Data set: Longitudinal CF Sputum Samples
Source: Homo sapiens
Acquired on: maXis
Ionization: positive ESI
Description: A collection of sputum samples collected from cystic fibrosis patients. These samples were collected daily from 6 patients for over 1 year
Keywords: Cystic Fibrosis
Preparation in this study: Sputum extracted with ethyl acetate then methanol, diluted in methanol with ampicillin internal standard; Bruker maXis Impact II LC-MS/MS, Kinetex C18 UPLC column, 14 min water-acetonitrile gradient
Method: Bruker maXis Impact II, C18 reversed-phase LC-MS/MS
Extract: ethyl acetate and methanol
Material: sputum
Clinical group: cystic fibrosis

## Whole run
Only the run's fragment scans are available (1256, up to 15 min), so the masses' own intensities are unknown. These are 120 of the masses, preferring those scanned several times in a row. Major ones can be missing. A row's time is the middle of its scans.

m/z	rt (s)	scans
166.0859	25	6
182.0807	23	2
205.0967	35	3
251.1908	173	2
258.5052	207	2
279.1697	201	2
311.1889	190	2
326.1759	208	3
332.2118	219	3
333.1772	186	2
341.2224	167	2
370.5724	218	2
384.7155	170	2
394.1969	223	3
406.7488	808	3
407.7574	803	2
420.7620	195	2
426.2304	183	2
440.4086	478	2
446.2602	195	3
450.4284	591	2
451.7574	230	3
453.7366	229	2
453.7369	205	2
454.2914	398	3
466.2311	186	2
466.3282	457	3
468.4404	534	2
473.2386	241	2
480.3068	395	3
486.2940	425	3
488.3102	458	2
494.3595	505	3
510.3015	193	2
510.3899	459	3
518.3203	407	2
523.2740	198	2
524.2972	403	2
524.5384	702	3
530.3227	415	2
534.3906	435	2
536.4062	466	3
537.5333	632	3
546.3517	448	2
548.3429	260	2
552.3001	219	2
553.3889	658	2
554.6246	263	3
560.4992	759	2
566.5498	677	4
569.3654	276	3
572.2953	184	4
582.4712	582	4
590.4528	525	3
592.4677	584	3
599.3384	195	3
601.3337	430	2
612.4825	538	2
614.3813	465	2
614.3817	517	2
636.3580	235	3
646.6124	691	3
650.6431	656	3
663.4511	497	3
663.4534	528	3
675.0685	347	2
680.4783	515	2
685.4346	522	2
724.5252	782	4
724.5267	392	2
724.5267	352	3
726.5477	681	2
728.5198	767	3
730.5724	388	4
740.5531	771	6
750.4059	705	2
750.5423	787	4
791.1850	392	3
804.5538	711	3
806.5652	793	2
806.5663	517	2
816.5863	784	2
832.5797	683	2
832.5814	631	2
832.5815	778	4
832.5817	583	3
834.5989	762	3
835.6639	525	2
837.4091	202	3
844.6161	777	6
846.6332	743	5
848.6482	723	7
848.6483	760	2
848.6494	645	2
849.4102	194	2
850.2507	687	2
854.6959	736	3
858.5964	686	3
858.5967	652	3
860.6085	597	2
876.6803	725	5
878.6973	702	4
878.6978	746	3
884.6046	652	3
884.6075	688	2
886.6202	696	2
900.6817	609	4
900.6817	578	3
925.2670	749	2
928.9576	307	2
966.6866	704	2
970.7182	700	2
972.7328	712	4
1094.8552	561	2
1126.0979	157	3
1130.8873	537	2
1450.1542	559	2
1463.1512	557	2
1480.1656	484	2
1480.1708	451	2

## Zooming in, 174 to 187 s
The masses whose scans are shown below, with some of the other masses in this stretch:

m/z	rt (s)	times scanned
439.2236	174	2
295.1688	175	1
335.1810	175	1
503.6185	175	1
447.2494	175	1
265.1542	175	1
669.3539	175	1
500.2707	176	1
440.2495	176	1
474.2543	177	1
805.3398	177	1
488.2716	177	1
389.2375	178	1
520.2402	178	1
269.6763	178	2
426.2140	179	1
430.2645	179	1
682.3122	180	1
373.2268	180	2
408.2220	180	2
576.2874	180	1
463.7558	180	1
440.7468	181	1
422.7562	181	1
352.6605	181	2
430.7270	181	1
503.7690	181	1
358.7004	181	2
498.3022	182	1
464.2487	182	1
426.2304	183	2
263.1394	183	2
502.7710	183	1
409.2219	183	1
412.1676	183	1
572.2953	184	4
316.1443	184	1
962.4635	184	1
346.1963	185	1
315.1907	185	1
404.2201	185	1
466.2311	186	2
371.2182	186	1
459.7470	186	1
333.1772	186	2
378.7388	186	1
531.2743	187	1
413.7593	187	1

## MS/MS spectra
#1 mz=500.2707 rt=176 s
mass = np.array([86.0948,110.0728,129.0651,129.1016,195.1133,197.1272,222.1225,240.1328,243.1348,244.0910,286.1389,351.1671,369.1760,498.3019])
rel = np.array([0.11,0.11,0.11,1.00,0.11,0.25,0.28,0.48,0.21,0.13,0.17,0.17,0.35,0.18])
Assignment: Tentative composition C22H38N5O8+. A better scan would help confirm this.
Assigned peaks: 129.0651 = C5H9N2O2+; 129.1016 = C6H13N2O+; 197.1272 = C10H17N2O2+; 222.1225 = C11H16N3O2+; 240.1328 = C11H18N3O3+; 286.1389 = C12H20N3O5+; 369.1760 = C16H25N4O6+

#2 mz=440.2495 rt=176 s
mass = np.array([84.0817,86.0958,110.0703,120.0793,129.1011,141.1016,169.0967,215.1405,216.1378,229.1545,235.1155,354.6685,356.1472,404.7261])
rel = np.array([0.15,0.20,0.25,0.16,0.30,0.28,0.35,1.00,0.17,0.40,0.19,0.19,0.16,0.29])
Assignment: Tentative composition C20H34N5O6+. This spectrum alone may not be enough to confirm it.
Possible structures for C20H33N5O6 [M+H]+ (probability): CC(NC(=O)C1CCCN1C(=O)CNC(=O)C(NC(=O)C1CCCN1)C(C)C)C(=O)O (in silico) (0.10); none of these (0.90)
Assigned peaks: 86.0958 = C5H12N+; 110.0703 = C5H8N3+; 129.1011 = C6H13N2O+; 141.1016 = C7H13N2O+; 169.0967 = C8H13N2O2+; 215.1405 = C13H17N3+•; 216.1378 = C14H18NO+; 229.1545 = C11H21N2O3+

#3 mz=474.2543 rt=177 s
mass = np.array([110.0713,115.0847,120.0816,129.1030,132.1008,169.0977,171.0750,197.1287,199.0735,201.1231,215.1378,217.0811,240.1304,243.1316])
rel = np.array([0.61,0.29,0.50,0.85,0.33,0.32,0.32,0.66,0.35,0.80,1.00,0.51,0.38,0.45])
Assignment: Fragments with one fitting formula: 110.0713 C5H8N3+. No confident formula. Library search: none.

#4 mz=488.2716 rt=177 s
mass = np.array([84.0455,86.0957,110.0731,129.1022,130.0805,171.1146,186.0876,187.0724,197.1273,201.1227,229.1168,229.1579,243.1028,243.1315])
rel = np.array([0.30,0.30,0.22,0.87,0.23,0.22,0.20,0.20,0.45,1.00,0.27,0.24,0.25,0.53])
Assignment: Fragments with one fitting formula: 129.1022 C6H13N2O+, 86.0957 C5H12N+. No confident formula. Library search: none.

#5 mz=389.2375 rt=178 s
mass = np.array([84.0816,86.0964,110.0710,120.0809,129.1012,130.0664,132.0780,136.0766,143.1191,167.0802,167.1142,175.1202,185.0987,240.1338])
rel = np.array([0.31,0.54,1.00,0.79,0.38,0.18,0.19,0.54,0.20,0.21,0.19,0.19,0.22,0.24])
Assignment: Fragments with one fitting formula: 120.0809 C8H10N+, 110.0710 C5H8N3+, 86.0964 C5H12N+. No confident formula. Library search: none.

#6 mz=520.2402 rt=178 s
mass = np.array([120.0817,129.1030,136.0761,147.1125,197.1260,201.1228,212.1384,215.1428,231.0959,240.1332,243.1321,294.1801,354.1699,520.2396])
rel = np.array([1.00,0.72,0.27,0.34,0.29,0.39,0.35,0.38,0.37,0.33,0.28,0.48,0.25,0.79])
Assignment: Fragments with one fitting formula: 147.1125 C6H15N2O2+. No confident formula. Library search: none.

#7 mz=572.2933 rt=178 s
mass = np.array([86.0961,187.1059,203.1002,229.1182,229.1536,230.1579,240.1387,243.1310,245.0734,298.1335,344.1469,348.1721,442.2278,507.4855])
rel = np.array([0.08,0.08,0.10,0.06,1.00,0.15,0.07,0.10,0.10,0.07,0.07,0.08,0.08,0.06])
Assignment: Fragments with one fitting formula: 86.0961 C5H12N+. No confident formula. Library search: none.

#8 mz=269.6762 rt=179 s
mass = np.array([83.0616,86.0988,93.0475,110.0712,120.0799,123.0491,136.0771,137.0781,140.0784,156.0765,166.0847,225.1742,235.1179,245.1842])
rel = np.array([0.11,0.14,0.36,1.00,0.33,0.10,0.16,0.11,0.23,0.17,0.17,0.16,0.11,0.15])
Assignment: No confident formula. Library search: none.

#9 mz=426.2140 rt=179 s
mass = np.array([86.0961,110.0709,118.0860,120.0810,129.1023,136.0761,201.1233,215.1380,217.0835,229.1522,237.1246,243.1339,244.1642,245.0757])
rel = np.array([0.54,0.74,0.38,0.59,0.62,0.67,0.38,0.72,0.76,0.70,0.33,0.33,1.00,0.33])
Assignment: Fragments with one fitting formula: 129.1023 C6H13N2O+, 120.0810 C8H10N+, 118.0860 C5H12NO2+, 110.0709 C5H8N3+, 86.0961 C5H12N+. No confident formula. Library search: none.

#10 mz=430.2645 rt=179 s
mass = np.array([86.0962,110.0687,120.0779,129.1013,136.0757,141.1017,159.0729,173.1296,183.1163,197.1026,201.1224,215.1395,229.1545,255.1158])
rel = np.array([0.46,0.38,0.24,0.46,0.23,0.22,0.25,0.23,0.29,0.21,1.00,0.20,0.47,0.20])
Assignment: Ion C19H36N5O6+, likely [M+H]+ of C19H35N5O6; structure open. Likely class: Carboxylic acids and derivatives. A better scan would help confirm this.
Possible structures for C19H35N5O6 [M+H]+ (probability): CC(C)CC(N)C(=O)NC(CCC(N)=O)C(=O)NC(C)C(=O)NC(C(=O)O)C(C)C (0.19); CCC(C)C(N)C(=O)NC(CCC(N)=O)C(=O)NC(C)C(=O)NC(C(=O)O)C(C)C (in silico) (0.12); none of these (0.69)
Assigned peaks: 86.0962 = C5H12N+; 129.1013 = C6H13N2O+; 136.0757 = C8H10NO+; 141.1017 = C7H13N2O+; 183.1163 = C14H15+; 197.1026 = C8H13N4O2+; 201.1224 = C9H17N2O3+; 229.1545 = C11H21N2O3+

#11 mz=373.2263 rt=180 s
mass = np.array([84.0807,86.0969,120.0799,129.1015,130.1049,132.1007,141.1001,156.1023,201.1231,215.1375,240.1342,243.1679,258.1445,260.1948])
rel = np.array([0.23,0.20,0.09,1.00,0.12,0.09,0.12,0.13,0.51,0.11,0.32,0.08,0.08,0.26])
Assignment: Fragments with one fitting formula: 129.1015 C6H13N2O+, 120.0799 C8H10N+, 84.0807 C5H10N+. Tentative formulas, best first: C17H33N4O3S+, score 0.09. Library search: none.

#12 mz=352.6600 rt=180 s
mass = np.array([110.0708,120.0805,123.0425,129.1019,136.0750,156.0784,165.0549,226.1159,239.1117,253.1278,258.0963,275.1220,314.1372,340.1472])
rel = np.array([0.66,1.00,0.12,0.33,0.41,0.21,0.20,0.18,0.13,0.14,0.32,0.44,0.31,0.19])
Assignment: Fragments with one fitting formula: 136.0750 C8H10NO+, 129.1019 C6H13N2O+, 120.0805 C8H10N+, 110.0708 C5H8N3+. No confident formula. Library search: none.

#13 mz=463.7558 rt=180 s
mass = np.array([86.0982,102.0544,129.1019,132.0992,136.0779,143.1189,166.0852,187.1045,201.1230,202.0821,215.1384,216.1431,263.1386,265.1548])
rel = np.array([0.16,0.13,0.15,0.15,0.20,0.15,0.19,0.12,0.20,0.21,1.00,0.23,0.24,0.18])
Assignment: Fragments with one fitting formula: 129.1019 C6H13N2O+, 102.0544 C4H8NO2+. No confident formula. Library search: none.

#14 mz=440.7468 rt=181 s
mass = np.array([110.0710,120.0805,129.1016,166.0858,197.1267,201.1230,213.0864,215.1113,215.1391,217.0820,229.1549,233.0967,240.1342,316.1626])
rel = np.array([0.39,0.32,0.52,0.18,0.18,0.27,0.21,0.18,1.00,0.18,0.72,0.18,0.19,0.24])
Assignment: Fragments with one fitting formula: 129.1016 C6H13N2O+, 120.0805 C8H10N+, 110.0710 C5H8N3+. No confident formula. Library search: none.

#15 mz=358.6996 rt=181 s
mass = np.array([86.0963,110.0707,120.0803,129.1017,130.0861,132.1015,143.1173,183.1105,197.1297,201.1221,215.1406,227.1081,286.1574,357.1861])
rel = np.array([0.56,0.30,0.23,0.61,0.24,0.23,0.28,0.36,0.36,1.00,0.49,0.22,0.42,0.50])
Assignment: Fragments with one fitting formula: 143.1173 C7H15N2O+, 132.1015 C6H14NO2+, 130.0861 C6H12NO2+, 129.1017 C6H13N2O+, 120.0803 C8H10N+, 110.0707 C5H8N3+, 86.0963 C5H12N+. No confident formula. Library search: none.

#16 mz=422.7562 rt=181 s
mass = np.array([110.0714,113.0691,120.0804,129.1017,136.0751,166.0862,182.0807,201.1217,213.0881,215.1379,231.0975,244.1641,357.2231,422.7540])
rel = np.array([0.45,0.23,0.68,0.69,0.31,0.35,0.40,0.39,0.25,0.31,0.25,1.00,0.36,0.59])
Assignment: Fragments with one fitting formula: 166.0862 C9H12NO2+, 136.0751 C8H10NO+, 129.1017 C6H13N2O+, 120.0804 C8H10N+. No confident formula. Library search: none.

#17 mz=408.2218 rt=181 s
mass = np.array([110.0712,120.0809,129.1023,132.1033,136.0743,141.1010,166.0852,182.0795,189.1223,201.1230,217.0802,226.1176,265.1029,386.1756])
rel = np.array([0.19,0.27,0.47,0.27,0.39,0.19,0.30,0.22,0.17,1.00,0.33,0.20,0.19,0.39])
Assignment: Fragments with one fitting formula: 129.1023 C6H13N2O+, 120.0809 C8H10N+, 110.0712 C5H8N3+. No confident formula. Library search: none.

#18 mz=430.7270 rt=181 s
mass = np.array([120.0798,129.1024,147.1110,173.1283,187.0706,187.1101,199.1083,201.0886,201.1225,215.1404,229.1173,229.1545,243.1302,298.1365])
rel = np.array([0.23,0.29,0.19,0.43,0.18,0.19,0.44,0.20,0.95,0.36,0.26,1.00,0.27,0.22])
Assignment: Fragments with one fitting formula: 173.1283 C8H17N2O2+, 129.1024 C6H13N2O+. No confident formula. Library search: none.

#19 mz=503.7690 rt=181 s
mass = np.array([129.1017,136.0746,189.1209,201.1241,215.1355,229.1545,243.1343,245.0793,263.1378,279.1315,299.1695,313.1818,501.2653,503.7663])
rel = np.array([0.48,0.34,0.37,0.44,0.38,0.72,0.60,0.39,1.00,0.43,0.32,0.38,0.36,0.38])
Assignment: Fragments with one fitting formula: 129.1017 C6H13N2O+. No confident formula. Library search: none.

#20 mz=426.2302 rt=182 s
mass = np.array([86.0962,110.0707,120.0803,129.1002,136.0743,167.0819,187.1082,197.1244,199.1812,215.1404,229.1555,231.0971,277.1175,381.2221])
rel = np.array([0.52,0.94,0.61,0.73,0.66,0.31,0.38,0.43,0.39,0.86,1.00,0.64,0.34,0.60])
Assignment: Fragments with one fitting formula: 120.0803 C8H10N+, 110.0707 C5H8N3+, 86.0962 C5H12N+. No confident formula. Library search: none.

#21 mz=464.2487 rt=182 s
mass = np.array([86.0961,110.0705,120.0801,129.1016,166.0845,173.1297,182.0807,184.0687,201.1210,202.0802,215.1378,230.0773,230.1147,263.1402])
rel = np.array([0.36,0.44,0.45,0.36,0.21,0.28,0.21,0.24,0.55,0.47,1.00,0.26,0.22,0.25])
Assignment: Tentative composition C22H34N5O6+. This spectrum alone may not be enough to confirm it.
Possible structures for C22H33N5O6 [M+H]+ (probability): CC(C)CC(NC(=O)C(Cc1ccccc1)NC(=O)C(N)CC(N)=O)C(=O)NC(C)C(=O)O (in silico) (0.07); CCC(C)C(NC(=O)C(Cc1ccccc1)NC(=O)C(N)CC(N)=O)C(=O)NC(C)C(=O)O (in silico) (0.03); none of these (0.90)
Assigned peaks: 86.0961 = C5H12N+; 110.0705 = C5H8N3+; 120.0801 = C8H10N+; 129.1016 = C6H13N2O+; 166.0845 = C7H10N4O+•; 182.0807 = C9H12NO3+; 215.1378 = C10H19N2O3+; 230.0773 = C8H12N3O5+

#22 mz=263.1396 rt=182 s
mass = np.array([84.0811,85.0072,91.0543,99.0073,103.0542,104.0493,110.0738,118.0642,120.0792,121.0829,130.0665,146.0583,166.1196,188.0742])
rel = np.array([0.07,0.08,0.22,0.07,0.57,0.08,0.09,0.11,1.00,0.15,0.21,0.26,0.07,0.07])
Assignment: Fragments with one fitting formula: 118.0642 C8H8N+, 104.0493 C7H6N+, 103.0542 C8H7+, 99.0073 C4H3O3+, 91.0543 C7H7+, 84.0811 C5H10N+. No confident formula. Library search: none.

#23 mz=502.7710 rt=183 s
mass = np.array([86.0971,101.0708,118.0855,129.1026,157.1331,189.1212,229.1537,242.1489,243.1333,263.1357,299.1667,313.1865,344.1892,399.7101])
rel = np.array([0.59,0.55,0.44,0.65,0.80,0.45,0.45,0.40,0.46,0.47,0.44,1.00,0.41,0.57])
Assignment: Fragments with one fitting formula: 157.1331 C8H17N2O+, 118.0855 C5H12NO2+, 101.0708 C4H9N2O+. No confident formula. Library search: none.

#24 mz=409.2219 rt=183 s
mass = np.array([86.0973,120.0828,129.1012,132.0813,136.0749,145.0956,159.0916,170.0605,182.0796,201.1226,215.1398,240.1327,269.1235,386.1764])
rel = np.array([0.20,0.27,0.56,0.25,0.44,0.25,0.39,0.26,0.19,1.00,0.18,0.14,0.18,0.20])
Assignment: Fragments with one fitting formula: 159.0916 C10H11N2+. No confident formula. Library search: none.

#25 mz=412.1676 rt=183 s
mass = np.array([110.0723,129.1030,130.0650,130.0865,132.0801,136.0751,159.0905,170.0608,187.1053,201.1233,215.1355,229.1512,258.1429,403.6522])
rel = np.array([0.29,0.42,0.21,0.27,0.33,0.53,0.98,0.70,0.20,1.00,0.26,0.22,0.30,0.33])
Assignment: Fragments with one fitting formula: 136.0751 C8H10NO+, 132.0801 C9H10N+, 130.0650 C9H8N+. No confident formula. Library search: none.

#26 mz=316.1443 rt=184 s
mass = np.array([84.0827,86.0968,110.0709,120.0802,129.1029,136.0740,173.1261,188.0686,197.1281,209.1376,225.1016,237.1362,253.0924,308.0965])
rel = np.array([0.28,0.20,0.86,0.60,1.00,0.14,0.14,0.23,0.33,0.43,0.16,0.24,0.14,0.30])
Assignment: Fragments with one fitting formula: 120.0802 C8H10N+, 110.0709 C5H8N3+. No confident formula. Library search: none.

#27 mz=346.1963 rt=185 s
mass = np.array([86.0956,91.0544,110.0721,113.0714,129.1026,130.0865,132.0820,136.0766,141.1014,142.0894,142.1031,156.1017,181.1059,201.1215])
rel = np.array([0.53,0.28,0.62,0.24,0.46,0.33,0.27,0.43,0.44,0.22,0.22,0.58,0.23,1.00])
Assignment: Ion formula C15H28N3O6+; adduct and structure open. A better scan would help confirm this.
Assigned peaks: 86.0956 = C5H12N+; 91.0544 = C7H7+; 113.0714 = C5H9N2O+; 129.1026 = C6H13N2O+; 130.0865 = C6H12NO2+; 141.1014 = C7H13N2O+; 156.1017 = C8H14NO2+; 181.1059 = C7H17O5+

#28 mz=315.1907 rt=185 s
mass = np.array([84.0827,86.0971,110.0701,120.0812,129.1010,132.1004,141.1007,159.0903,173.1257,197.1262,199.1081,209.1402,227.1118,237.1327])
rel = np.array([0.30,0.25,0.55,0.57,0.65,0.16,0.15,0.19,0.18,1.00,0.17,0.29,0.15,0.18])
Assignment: Tentative composition C15H27N2O5+. This spectrum alone may not be enough to confirm it.

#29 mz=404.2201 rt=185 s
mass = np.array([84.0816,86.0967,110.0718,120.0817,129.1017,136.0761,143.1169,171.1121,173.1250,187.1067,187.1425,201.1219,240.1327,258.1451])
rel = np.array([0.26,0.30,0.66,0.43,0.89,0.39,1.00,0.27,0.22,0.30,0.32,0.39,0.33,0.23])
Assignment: Tentative composition C26H30NO3+. This spectrum alone may not be enough to confirm it. Much of the strong signal is not assigned to this ion.

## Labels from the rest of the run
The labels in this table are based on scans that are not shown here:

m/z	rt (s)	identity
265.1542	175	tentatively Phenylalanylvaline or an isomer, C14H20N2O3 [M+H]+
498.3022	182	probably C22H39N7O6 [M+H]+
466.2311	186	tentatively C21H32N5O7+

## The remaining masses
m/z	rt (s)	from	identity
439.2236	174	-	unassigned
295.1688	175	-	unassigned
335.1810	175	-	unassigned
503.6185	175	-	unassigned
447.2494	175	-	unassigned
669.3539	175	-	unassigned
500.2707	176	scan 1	tentatively C22H38N5O8+
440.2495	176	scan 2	tentatively C20H34N5O6+
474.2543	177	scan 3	unassigned
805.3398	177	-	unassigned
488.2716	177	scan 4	unassigned
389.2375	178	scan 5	unassigned
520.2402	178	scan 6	unassigned
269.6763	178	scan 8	unassigned
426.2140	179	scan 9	unassigned
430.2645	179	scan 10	probably C19H35N5O6 [M+H]+
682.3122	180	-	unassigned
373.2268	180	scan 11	unassigned
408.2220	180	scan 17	unassigned
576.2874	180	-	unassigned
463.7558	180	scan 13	unassigned
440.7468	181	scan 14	unassigned
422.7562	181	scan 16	unassigned
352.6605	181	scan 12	unassigned
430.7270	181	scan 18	unassigned
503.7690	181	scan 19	unassigned
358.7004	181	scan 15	unassigned
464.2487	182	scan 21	tentatively C22H34N5O6+
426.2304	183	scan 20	unassigned
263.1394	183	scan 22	unassigned
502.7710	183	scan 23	unassigned
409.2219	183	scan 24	unassigned
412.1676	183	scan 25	unassigned
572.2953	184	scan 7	unassigned
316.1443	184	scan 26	unassigned
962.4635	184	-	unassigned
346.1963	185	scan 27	probably C15H28N3O6+
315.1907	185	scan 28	tentatively C15H27N2O5+
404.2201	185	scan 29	tentatively C26H30NO3+ (the spectrum may be mixed)
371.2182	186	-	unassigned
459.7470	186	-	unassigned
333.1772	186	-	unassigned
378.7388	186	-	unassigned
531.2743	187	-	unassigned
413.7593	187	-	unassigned